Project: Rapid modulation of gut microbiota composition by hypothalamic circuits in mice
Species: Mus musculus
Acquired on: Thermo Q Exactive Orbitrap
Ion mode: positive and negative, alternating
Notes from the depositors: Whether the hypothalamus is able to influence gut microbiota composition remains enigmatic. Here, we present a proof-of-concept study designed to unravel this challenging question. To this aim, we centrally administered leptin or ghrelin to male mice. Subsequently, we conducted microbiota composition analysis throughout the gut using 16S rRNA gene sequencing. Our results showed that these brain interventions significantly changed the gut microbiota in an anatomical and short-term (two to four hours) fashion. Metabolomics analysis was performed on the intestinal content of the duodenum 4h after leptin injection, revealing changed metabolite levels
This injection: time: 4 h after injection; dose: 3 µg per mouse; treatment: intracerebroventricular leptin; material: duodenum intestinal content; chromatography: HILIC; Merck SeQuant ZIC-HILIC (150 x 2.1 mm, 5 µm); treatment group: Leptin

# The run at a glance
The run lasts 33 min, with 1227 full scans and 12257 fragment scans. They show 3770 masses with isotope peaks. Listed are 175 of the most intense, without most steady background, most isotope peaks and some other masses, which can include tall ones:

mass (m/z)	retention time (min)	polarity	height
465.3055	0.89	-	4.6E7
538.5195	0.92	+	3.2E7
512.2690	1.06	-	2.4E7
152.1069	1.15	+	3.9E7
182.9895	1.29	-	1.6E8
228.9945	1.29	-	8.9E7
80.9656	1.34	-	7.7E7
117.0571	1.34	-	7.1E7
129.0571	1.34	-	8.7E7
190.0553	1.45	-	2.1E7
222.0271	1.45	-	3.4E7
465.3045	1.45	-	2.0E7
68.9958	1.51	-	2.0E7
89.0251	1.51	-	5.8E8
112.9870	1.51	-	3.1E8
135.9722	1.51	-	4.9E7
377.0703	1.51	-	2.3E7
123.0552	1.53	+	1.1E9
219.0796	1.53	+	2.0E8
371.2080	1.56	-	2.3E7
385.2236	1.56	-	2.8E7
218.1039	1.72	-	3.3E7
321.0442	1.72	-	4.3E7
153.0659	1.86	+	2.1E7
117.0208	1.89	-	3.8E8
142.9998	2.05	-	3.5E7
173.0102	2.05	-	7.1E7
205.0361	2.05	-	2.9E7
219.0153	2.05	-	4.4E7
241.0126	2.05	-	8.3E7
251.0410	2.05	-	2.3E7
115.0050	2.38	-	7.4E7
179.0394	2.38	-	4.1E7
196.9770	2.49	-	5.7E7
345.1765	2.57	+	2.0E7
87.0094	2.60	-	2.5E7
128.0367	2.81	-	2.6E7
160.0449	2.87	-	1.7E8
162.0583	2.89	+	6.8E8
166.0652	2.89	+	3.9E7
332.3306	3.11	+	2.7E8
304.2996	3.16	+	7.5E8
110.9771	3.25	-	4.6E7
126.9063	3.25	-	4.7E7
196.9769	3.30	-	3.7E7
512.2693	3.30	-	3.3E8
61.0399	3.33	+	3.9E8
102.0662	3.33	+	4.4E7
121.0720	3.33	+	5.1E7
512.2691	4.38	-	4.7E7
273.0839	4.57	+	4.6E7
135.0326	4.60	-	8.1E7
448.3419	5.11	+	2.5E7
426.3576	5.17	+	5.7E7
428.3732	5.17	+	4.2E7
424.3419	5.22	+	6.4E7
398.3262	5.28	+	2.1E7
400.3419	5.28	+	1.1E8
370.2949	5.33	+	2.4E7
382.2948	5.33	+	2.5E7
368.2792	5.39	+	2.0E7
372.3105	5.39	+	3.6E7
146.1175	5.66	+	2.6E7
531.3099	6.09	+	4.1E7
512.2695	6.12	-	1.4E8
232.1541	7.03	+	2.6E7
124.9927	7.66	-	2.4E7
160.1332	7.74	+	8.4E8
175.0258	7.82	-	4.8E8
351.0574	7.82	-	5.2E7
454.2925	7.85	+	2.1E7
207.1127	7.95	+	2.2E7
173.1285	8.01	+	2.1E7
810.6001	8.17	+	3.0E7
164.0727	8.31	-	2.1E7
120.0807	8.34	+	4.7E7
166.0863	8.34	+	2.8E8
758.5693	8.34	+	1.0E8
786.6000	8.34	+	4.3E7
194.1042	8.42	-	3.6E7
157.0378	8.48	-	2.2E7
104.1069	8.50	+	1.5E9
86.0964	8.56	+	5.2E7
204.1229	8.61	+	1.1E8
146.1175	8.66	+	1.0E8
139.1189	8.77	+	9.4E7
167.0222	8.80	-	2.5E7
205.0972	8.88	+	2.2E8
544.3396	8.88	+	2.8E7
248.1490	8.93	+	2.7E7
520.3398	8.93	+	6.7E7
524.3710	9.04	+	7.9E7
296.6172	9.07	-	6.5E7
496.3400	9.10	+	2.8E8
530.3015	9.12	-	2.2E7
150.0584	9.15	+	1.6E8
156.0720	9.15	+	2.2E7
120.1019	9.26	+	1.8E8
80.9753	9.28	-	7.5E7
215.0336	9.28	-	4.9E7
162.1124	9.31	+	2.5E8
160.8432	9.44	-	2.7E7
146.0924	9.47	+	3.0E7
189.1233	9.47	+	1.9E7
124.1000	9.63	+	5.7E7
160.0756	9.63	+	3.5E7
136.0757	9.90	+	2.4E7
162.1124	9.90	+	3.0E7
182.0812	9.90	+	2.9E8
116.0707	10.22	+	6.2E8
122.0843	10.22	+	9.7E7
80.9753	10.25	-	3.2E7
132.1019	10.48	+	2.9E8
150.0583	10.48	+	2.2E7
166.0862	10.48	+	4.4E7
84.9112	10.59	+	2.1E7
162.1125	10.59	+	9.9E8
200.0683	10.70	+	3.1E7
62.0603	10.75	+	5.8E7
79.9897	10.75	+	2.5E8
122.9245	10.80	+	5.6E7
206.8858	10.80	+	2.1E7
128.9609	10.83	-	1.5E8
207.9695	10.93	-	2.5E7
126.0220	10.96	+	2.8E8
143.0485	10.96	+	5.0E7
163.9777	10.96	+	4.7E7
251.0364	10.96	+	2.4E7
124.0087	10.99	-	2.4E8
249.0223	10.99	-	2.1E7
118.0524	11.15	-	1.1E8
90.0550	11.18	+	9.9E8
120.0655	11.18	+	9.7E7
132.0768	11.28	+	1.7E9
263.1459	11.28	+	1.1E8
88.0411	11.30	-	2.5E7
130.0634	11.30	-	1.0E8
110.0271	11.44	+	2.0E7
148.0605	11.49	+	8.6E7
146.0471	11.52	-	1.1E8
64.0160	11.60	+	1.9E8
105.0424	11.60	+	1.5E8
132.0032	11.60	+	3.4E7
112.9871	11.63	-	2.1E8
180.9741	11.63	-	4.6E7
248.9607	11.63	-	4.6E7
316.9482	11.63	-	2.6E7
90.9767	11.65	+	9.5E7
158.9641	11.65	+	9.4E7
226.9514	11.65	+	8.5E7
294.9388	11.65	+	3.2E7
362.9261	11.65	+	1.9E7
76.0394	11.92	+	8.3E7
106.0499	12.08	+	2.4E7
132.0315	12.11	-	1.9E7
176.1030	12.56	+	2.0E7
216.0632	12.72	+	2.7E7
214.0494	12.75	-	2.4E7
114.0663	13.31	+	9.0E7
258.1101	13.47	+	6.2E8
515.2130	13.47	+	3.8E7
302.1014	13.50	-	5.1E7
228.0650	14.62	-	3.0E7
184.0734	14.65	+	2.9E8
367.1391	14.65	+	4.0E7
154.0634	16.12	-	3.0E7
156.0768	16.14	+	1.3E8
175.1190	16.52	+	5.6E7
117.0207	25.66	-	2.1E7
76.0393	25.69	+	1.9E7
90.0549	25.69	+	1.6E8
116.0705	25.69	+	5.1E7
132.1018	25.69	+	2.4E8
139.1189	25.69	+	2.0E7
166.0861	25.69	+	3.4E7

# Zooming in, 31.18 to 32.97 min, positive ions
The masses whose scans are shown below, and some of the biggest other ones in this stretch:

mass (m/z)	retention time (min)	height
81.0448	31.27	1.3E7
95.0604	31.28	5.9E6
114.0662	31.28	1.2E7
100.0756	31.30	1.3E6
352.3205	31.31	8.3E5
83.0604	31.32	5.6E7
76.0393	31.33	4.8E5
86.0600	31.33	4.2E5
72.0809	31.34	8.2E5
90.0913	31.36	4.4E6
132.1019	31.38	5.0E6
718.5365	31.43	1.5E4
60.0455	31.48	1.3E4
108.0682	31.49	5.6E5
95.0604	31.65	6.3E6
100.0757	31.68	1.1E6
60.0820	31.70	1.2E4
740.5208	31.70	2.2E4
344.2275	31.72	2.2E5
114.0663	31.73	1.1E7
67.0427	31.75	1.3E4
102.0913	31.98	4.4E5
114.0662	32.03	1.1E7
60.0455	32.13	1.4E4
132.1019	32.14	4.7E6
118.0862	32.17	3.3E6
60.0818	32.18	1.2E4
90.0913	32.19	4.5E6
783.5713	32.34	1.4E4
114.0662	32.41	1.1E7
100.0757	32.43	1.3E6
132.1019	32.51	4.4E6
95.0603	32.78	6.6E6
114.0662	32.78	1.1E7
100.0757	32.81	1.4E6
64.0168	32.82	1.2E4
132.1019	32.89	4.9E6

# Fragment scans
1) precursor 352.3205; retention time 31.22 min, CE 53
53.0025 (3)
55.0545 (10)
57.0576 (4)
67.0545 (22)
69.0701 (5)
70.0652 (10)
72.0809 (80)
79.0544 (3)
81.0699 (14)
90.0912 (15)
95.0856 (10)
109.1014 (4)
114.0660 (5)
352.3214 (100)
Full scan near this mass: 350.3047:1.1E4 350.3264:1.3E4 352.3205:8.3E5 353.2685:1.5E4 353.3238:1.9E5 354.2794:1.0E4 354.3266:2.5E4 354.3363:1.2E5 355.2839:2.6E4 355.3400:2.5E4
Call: [M+H]+ of C22H41NO2; a weak lead is 2-(dimethylamino)ethyl (9Z,12Z)-octadeca-9,12-dienoate, CCCCCC=CCC=CCCCCCCCC(=O)OCCN(C)C or something close to it. Confidence 0.56. Class: Fatty Acyls.
Assigned peaks:
  53.0025: C3HO+
  55.0545: C4H7+
  67.0545: C5H7+
  69.0701: C5H9+
  70.0652: C4H8N+
  72.0809: C4H10N+
  79.0544: C6H7+
  81.0699: C6H9+
  90.0912: C4H12NO+
  95.0856: C7H11+
  109.1014: C8H13+
  352.3214: C22H42NO2+ precursor

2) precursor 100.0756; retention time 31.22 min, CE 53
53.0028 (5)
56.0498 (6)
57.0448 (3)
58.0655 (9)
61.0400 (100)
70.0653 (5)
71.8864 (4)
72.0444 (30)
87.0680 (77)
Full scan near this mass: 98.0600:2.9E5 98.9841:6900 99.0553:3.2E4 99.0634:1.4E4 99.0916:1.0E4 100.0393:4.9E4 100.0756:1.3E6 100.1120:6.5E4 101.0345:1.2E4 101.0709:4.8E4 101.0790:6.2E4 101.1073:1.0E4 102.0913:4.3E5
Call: The ion is C5H10NO+. Confidence 0.90.
Assigned peaks:
  53.0028: C3HO+
  56.0498: C3H6N+ (loss of C2H4O)
  58.0655: C3H8N+ (loss of C2H2O)
  70.0653: C4H8N+ (loss of CH2O)
  72.0444: C3H6NO+ (loss of C2H4)

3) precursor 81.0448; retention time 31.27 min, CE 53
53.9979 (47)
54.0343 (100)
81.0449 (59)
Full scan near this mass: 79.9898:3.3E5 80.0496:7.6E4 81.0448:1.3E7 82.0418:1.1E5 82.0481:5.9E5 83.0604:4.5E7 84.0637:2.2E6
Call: C4H5N2+; most likely C4H4N2 as [M+H]+. No structure assigned. Confidence 0.88.
Possible structures for C4H4N2 [M+H]+ (probability):
  0.29 Pyrimidine, c1cncnc1
  0.07 Pyridazine, c1ccnnc1
  0.07 Pyrazine, c1cnccn1
  0.57 none of these
Assigned peaks:
  54.0343: C3H4N+ (loss of HCN)
  81.0449: C4H5N2+ precursor

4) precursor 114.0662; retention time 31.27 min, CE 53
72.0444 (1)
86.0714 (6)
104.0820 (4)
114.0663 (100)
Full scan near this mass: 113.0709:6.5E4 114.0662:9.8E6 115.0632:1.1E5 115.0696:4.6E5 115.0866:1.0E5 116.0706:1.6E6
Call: Likely Creatinine, CN1CC(=O)NC1=N (C4H7N3O, [M+H]+). Confidence 0.71.
Possible structures (probability):
  0.71 Creatinine, CN1CC(=O)NC1=N as [M+H]+
  0.05 Creatine, CN(CC(=O)O)C(=N)N as [M+H-H2O]+
  0.24 none of these
Assigned peaks:
  72.0444: C3H6NO+ (loss of CH2N2)
  86.0714: C3H8N3+ (loss of CO)
  114.0663: C4H8N3O+ precursor

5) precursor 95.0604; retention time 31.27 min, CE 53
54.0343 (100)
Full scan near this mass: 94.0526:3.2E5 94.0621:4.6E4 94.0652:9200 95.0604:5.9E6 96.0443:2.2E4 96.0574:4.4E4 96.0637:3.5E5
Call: The ion is C5H7N2+. Confidence 1.00.
Assigned peaks:
  54.0343: C3H4N+ (loss of C2H3N)

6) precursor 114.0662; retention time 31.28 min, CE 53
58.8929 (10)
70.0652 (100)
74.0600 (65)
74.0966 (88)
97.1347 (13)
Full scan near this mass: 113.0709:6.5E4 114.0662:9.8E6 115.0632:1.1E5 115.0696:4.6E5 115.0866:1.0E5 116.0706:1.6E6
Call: C4H8N3O+; most likely C4H7N3O as [M+H]+. No structure assigned.

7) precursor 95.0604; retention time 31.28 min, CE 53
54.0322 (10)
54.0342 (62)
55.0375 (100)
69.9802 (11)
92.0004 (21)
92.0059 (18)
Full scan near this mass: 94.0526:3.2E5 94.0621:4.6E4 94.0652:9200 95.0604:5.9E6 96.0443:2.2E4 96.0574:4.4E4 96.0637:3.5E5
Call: Best ion formula, uncertain: C5H7N2+. Much of the strong signal is not assigned to this ion.

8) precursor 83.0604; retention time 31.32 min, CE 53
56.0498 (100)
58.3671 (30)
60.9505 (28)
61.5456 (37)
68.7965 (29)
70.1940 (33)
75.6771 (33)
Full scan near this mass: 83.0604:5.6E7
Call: The ion is C4H7N2+. This scan alone may not settle the call. Much of the strong signal is not assigned to this ion.

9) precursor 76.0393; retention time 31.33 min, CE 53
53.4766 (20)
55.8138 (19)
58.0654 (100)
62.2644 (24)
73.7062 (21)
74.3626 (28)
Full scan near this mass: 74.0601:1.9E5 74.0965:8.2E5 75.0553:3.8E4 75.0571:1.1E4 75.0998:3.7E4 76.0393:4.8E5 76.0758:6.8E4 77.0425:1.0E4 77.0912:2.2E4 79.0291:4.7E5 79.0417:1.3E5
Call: Best ion formula, uncertain: C2H6NO2+. This scan alone may not settle the call. Much of the strong signal is not assigned to this ion.

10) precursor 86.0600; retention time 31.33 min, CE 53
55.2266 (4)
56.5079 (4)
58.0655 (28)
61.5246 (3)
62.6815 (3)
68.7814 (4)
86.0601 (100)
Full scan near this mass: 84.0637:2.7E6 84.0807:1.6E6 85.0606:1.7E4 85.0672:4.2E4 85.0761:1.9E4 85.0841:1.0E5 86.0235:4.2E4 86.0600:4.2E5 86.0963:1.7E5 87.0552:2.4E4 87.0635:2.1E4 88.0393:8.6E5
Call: The ion is C4H8NO+. This scan alone may not settle the call. Confidence 0.97.
Possible structures for C4H7NO [M+H]+ (probability):
  0.11 3-ethylaziridin-2-one, CCC1NC1=O
  0.05 3,3-dimethylaziridin-2-one, CC1(C)NC1=O
  0.04 2-aminobut-3-enal, C=CC(N)C=O
  0.80 none of these
Assigned peaks:
  58.0655: C3H8N+ (loss of CO)
  86.0601: C4H8NO+ precursor

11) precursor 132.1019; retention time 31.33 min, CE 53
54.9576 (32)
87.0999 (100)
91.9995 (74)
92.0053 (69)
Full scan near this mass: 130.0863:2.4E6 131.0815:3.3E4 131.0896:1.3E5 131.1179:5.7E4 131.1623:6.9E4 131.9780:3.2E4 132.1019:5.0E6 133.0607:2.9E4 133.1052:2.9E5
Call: The ion is C6H14NO2+. Much of the strong signal is not assigned to this ion.

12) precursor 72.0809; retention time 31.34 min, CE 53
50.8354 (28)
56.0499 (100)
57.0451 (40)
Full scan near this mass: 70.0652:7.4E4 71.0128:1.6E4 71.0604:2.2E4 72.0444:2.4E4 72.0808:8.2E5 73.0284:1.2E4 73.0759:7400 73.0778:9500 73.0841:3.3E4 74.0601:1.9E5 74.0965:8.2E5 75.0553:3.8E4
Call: The ion is C4H10N+. May be an in-source fragment. Confidence 0.99.
Assigned peaks:
  56.0499: C3H6N+ (loss of CH4)

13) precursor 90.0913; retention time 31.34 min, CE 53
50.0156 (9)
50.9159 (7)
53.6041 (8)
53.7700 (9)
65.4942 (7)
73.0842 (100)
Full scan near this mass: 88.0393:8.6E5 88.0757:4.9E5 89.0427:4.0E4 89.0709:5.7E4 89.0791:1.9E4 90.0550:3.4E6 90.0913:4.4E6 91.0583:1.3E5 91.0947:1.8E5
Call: Best ion formula, uncertain: C4H12NO+. Much of the strong signal is not assigned to this ion.

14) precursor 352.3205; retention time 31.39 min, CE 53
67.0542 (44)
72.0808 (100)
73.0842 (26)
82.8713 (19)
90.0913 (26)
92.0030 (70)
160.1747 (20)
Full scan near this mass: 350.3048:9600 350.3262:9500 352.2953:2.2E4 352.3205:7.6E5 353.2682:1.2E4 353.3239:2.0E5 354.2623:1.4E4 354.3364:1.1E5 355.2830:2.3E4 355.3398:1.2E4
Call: [M+H]+ of C22H41NO2; a weak lead is 2-(dimethylamino)ethyl (9Z,12Z)-octadeca-9,12-dienoate, CCCCCC=CCC=CCCCCCCCC(=O)OCCN(C)C or something close to it. Confidence 0.51. Class: Fatty Acyls. This scan alone may not settle the call.
Assigned peaks:
  67.0542: C5H7+
  72.0808: C4H10N+
  90.0913: C4H12NO+

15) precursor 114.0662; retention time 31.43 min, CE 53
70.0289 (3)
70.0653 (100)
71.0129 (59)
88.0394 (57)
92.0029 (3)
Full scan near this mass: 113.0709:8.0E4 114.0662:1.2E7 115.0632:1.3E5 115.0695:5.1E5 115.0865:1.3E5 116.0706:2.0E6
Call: C4H8N3O+; most likely C4H7N3O as [M+H]+. No structure assigned. Much of the strong signal is not assigned to this ion.

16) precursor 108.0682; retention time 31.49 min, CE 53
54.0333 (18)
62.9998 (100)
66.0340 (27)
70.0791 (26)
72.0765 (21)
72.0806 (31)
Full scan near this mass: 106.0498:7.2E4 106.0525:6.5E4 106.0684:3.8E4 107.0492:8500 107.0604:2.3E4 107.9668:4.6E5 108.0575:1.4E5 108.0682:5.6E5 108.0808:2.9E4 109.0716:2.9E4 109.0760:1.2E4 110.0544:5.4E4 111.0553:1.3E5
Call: By mass alone: 66.0340 C4H4N+. The spectrum may be mixed.

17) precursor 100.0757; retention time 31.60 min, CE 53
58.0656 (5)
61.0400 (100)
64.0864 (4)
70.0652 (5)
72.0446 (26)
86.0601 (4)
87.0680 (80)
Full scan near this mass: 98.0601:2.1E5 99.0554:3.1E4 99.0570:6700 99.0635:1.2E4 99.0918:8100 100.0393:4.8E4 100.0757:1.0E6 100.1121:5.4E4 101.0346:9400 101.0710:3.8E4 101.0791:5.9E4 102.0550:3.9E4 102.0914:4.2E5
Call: The ion is C5H10NO+. Confidence 0.90.
Assigned peaks:
  58.0656: C3H8N+ (loss of C2H2O)
  70.0652: C4H8N+ (loss of CH2O)
  72.0446: C3H6NO+ (loss of C2H4)

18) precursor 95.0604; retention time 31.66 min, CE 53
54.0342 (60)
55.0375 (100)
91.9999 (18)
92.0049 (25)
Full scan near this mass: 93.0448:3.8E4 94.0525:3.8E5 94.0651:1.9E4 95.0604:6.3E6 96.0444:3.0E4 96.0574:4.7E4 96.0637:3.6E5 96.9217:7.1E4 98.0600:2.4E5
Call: The ion is C5H7N2+. Much of the strong signal is not assigned to this ion.

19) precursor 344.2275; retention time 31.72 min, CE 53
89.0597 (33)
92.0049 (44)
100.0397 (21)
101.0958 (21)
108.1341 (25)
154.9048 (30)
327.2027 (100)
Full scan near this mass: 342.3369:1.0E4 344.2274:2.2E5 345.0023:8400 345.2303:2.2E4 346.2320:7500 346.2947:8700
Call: The ion is C14H34NO8+. Confidence 0.96.
Assigned peaks:
  89.0597: C4H9O2+
  101.0958: C6H13O+
  327.2027: C14H31O8+ (loss of NH3)

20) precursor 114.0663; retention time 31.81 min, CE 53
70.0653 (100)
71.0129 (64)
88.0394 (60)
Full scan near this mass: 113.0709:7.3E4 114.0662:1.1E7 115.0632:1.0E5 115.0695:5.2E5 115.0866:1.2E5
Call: C4H8N3O+; most likely C4H7N3O as [M+H]+. No structure assigned. Much of the strong signal is not assigned to this ion.

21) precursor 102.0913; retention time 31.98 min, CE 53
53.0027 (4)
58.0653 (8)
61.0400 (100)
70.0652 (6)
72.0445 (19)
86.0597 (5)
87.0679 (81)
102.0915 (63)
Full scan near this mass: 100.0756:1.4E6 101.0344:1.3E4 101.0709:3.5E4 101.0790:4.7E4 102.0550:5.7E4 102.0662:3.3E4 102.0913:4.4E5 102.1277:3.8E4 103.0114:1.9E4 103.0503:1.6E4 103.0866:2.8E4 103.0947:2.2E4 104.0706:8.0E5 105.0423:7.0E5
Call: The ion is C5H12NO+.

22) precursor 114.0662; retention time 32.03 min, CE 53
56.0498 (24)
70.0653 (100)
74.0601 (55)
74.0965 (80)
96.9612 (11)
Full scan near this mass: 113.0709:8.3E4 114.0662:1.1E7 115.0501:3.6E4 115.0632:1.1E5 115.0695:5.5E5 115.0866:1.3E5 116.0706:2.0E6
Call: The ion is C4H8N3O+. This scan alone may not settle the call.

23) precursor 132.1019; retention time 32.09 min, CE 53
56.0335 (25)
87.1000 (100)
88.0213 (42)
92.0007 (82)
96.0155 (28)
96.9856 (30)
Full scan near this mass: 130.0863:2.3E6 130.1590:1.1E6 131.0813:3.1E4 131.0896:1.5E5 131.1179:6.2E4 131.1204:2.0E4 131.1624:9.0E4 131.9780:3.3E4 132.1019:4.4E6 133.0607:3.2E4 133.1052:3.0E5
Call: The ion is C6H14NO2+. Much of the strong signal is not assigned to this ion.

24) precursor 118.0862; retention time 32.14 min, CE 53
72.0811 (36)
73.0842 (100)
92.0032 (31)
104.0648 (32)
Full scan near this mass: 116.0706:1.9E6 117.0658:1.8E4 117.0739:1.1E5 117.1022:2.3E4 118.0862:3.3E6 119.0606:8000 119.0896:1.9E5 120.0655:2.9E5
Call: The ion is C5H12NO2+. Much of the strong signal is not assigned to this ion.

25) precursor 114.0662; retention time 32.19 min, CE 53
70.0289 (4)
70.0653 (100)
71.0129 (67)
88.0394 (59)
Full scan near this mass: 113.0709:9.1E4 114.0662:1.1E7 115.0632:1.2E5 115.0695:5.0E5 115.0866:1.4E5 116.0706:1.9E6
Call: C4H8N3O+; most likely C4H7N3O as [M+H]+. No structure assigned.

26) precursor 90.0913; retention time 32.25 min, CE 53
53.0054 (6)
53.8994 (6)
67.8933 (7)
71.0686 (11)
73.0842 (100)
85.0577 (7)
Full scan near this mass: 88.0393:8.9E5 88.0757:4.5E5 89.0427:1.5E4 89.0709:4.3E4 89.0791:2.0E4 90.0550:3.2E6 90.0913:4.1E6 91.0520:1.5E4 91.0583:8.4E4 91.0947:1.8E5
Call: Best ion formula, uncertain: C4H12NO+. This scan alone may not settle the call. Much of the strong signal is not assigned to this ion.

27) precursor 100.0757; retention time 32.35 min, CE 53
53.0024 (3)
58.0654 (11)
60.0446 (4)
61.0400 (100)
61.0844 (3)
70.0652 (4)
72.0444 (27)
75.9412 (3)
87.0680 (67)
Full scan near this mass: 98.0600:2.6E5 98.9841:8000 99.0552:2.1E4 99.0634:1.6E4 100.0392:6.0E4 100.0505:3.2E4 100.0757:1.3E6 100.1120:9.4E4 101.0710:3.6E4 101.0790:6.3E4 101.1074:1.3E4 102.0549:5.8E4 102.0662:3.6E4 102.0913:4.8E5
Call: The ion is C5H10NO+. Confidence 0.90.
Assigned peaks:
  58.0654: C3H8N+ (loss of C2H2O)
  60.0446: C2H6NO+ (loss of C3H4)
  72.0444: C3H6NO+ (loss of C2H4)

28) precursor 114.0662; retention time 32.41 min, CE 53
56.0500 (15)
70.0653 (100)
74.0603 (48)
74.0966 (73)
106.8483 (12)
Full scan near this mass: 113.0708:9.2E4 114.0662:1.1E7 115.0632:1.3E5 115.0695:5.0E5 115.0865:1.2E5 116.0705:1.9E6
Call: The ion is C4H8N3O+. This scan alone may not settle the call.

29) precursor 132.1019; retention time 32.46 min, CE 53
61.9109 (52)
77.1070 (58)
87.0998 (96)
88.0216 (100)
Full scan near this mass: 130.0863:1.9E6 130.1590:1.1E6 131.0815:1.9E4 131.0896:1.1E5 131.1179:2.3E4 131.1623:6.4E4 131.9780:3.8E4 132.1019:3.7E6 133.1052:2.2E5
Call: The ion is C6H14NO2+. Much of the strong signal is not assigned to this ion.

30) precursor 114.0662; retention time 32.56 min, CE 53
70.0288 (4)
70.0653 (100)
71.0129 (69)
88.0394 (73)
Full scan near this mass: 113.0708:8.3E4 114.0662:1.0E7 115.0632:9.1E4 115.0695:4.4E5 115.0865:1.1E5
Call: C4H8N3O+; most likely C4H7N3O as [M+H]+. No structure assigned.

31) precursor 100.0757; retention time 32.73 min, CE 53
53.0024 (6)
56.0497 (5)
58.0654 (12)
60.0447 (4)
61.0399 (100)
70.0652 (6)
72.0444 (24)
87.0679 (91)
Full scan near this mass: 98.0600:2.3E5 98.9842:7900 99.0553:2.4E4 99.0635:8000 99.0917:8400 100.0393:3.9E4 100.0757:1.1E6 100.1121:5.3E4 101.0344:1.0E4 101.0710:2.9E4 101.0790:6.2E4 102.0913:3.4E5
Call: The ion is C5H10NO+. Confidence 0.90.
Assigned peaks:
  53.0024: C3HO+
  56.0497: C3H6N+ (loss of C2H4O)
  58.0654: C3H8N+ (loss of C2H2O)
  70.0652: C4H8N+ (loss of CH2O)
  72.0444: C3H6NO+ (loss of C2H4)

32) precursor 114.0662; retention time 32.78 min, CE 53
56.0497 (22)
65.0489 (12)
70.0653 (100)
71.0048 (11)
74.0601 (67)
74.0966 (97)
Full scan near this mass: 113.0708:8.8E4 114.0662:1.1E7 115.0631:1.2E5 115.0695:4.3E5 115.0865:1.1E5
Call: Best ion formula, uncertain: C4H8N3O+. This scan alone may not settle the call.

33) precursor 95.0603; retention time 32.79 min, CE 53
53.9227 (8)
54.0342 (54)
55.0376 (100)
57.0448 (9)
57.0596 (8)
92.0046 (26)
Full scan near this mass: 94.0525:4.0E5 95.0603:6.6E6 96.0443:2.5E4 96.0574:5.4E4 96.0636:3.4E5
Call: The ion is C5H7N2+. Much of the strong signal is not assigned to this ion.

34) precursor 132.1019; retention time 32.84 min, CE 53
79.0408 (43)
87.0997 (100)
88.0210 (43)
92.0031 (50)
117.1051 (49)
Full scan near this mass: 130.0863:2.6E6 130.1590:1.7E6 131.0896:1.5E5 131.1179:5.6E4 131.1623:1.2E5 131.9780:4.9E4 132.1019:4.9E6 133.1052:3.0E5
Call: The ion is C6H14NO2+. Much of the strong signal is not assigned to this ion.

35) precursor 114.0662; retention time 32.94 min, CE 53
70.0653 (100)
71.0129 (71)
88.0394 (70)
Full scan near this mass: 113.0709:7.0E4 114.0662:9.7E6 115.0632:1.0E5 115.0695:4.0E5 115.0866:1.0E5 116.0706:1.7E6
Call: C4H8N3O+; most likely C4H7N3O as [M+H]+. No structure assigned.

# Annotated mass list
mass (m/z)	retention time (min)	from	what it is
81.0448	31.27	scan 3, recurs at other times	probably C4H4N2 [M+H]+ (perhaps background, or a peak's tail)
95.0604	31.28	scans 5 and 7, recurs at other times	C5H7N2+ (perhaps background, or a peak's tail)
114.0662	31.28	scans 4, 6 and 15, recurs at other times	likely Creatinine, C4H7N3O [M+H]+ (perhaps background, or a peak's tail)
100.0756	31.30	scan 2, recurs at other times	C5H10NO+ (perhaps background, or a peak's tail)
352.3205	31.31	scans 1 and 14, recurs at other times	tentatively 2-(dimethylamino)ethyl (9Z,12Z)-octadeca-9,12-dienoate or an isomer, C22H41NO2 [M+H]+ (perhaps background, or a peak's tail)
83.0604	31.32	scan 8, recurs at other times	probably C4H7N2+ (the spectrum may be mixed) (perhaps background, or a peak's tail)
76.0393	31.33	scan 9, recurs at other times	tentatively C2H6NO2+ (the spectrum may be mixed) (perhaps background, or a peak's tail)
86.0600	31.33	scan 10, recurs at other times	probably C4H8NO+ (perhaps background, or a peak's tail)
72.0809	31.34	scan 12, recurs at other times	C4H10N+ (perhaps background, or a peak's tail)
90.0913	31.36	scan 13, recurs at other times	tentatively C4H12NO+ (the spectrum may be mixed) (perhaps background, or a peak's tail)
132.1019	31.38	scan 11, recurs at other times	probably C6H14NO2+ (the spectrum may be mixed) (perhaps background, or a peak's tail)
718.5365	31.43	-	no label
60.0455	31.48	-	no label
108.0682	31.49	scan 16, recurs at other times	no label (perhaps background, or a peak's tail)
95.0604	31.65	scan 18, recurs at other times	probably C5H7N2+ (the spectrum may be mixed) (perhaps background, or a peak's tail)
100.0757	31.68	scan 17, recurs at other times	C5H10NO+ (perhaps background, or a peak's tail)
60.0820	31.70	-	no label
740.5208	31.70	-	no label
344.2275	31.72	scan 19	C14H34NO8+
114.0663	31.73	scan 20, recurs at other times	probably C4H7N3O [M+H]+ (the spectrum may be mixed) (perhaps background, or a peak's tail)
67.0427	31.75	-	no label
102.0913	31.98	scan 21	probably C5H12NO+
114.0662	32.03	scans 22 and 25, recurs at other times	probably C4H7N3O [M+H]+ (perhaps background, or a peak's tail)
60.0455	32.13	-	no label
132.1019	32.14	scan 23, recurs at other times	probably C6H14NO2+ (the spectrum may be mixed) (perhaps background, or a peak's tail)
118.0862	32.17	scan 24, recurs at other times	probably C5H12NO2+ (the spectrum may be mixed) (perhaps background, or a peak's tail)
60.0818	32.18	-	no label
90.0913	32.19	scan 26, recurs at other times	tentatively C4H12NO+ (the spectrum may be mixed) (perhaps background, or a peak's tail)
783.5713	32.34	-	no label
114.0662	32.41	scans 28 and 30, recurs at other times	probably C4H7N3O [M+H]+ (perhaps background, or a peak's tail)
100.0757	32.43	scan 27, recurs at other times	C5H10NO+ (perhaps background, or a peak's tail)
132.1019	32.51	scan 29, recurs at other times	probably C6H14NO2+ (the spectrum may be mixed) (perhaps background, or a peak's tail)
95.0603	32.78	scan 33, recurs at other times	probably C5H7N2+ (the spectrum may be mixed) (perhaps background, or a peak's tail)
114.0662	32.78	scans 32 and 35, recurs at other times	probably C4H7N3O [M+H]+ (perhaps background, or a peak's tail)
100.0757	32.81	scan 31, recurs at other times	C5H10NO+ (perhaps background, or a peak's tail)
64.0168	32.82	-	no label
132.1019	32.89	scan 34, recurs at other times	probably C6H14NO2+ (the spectrum may be mixed) (perhaps background, or a peak's tail)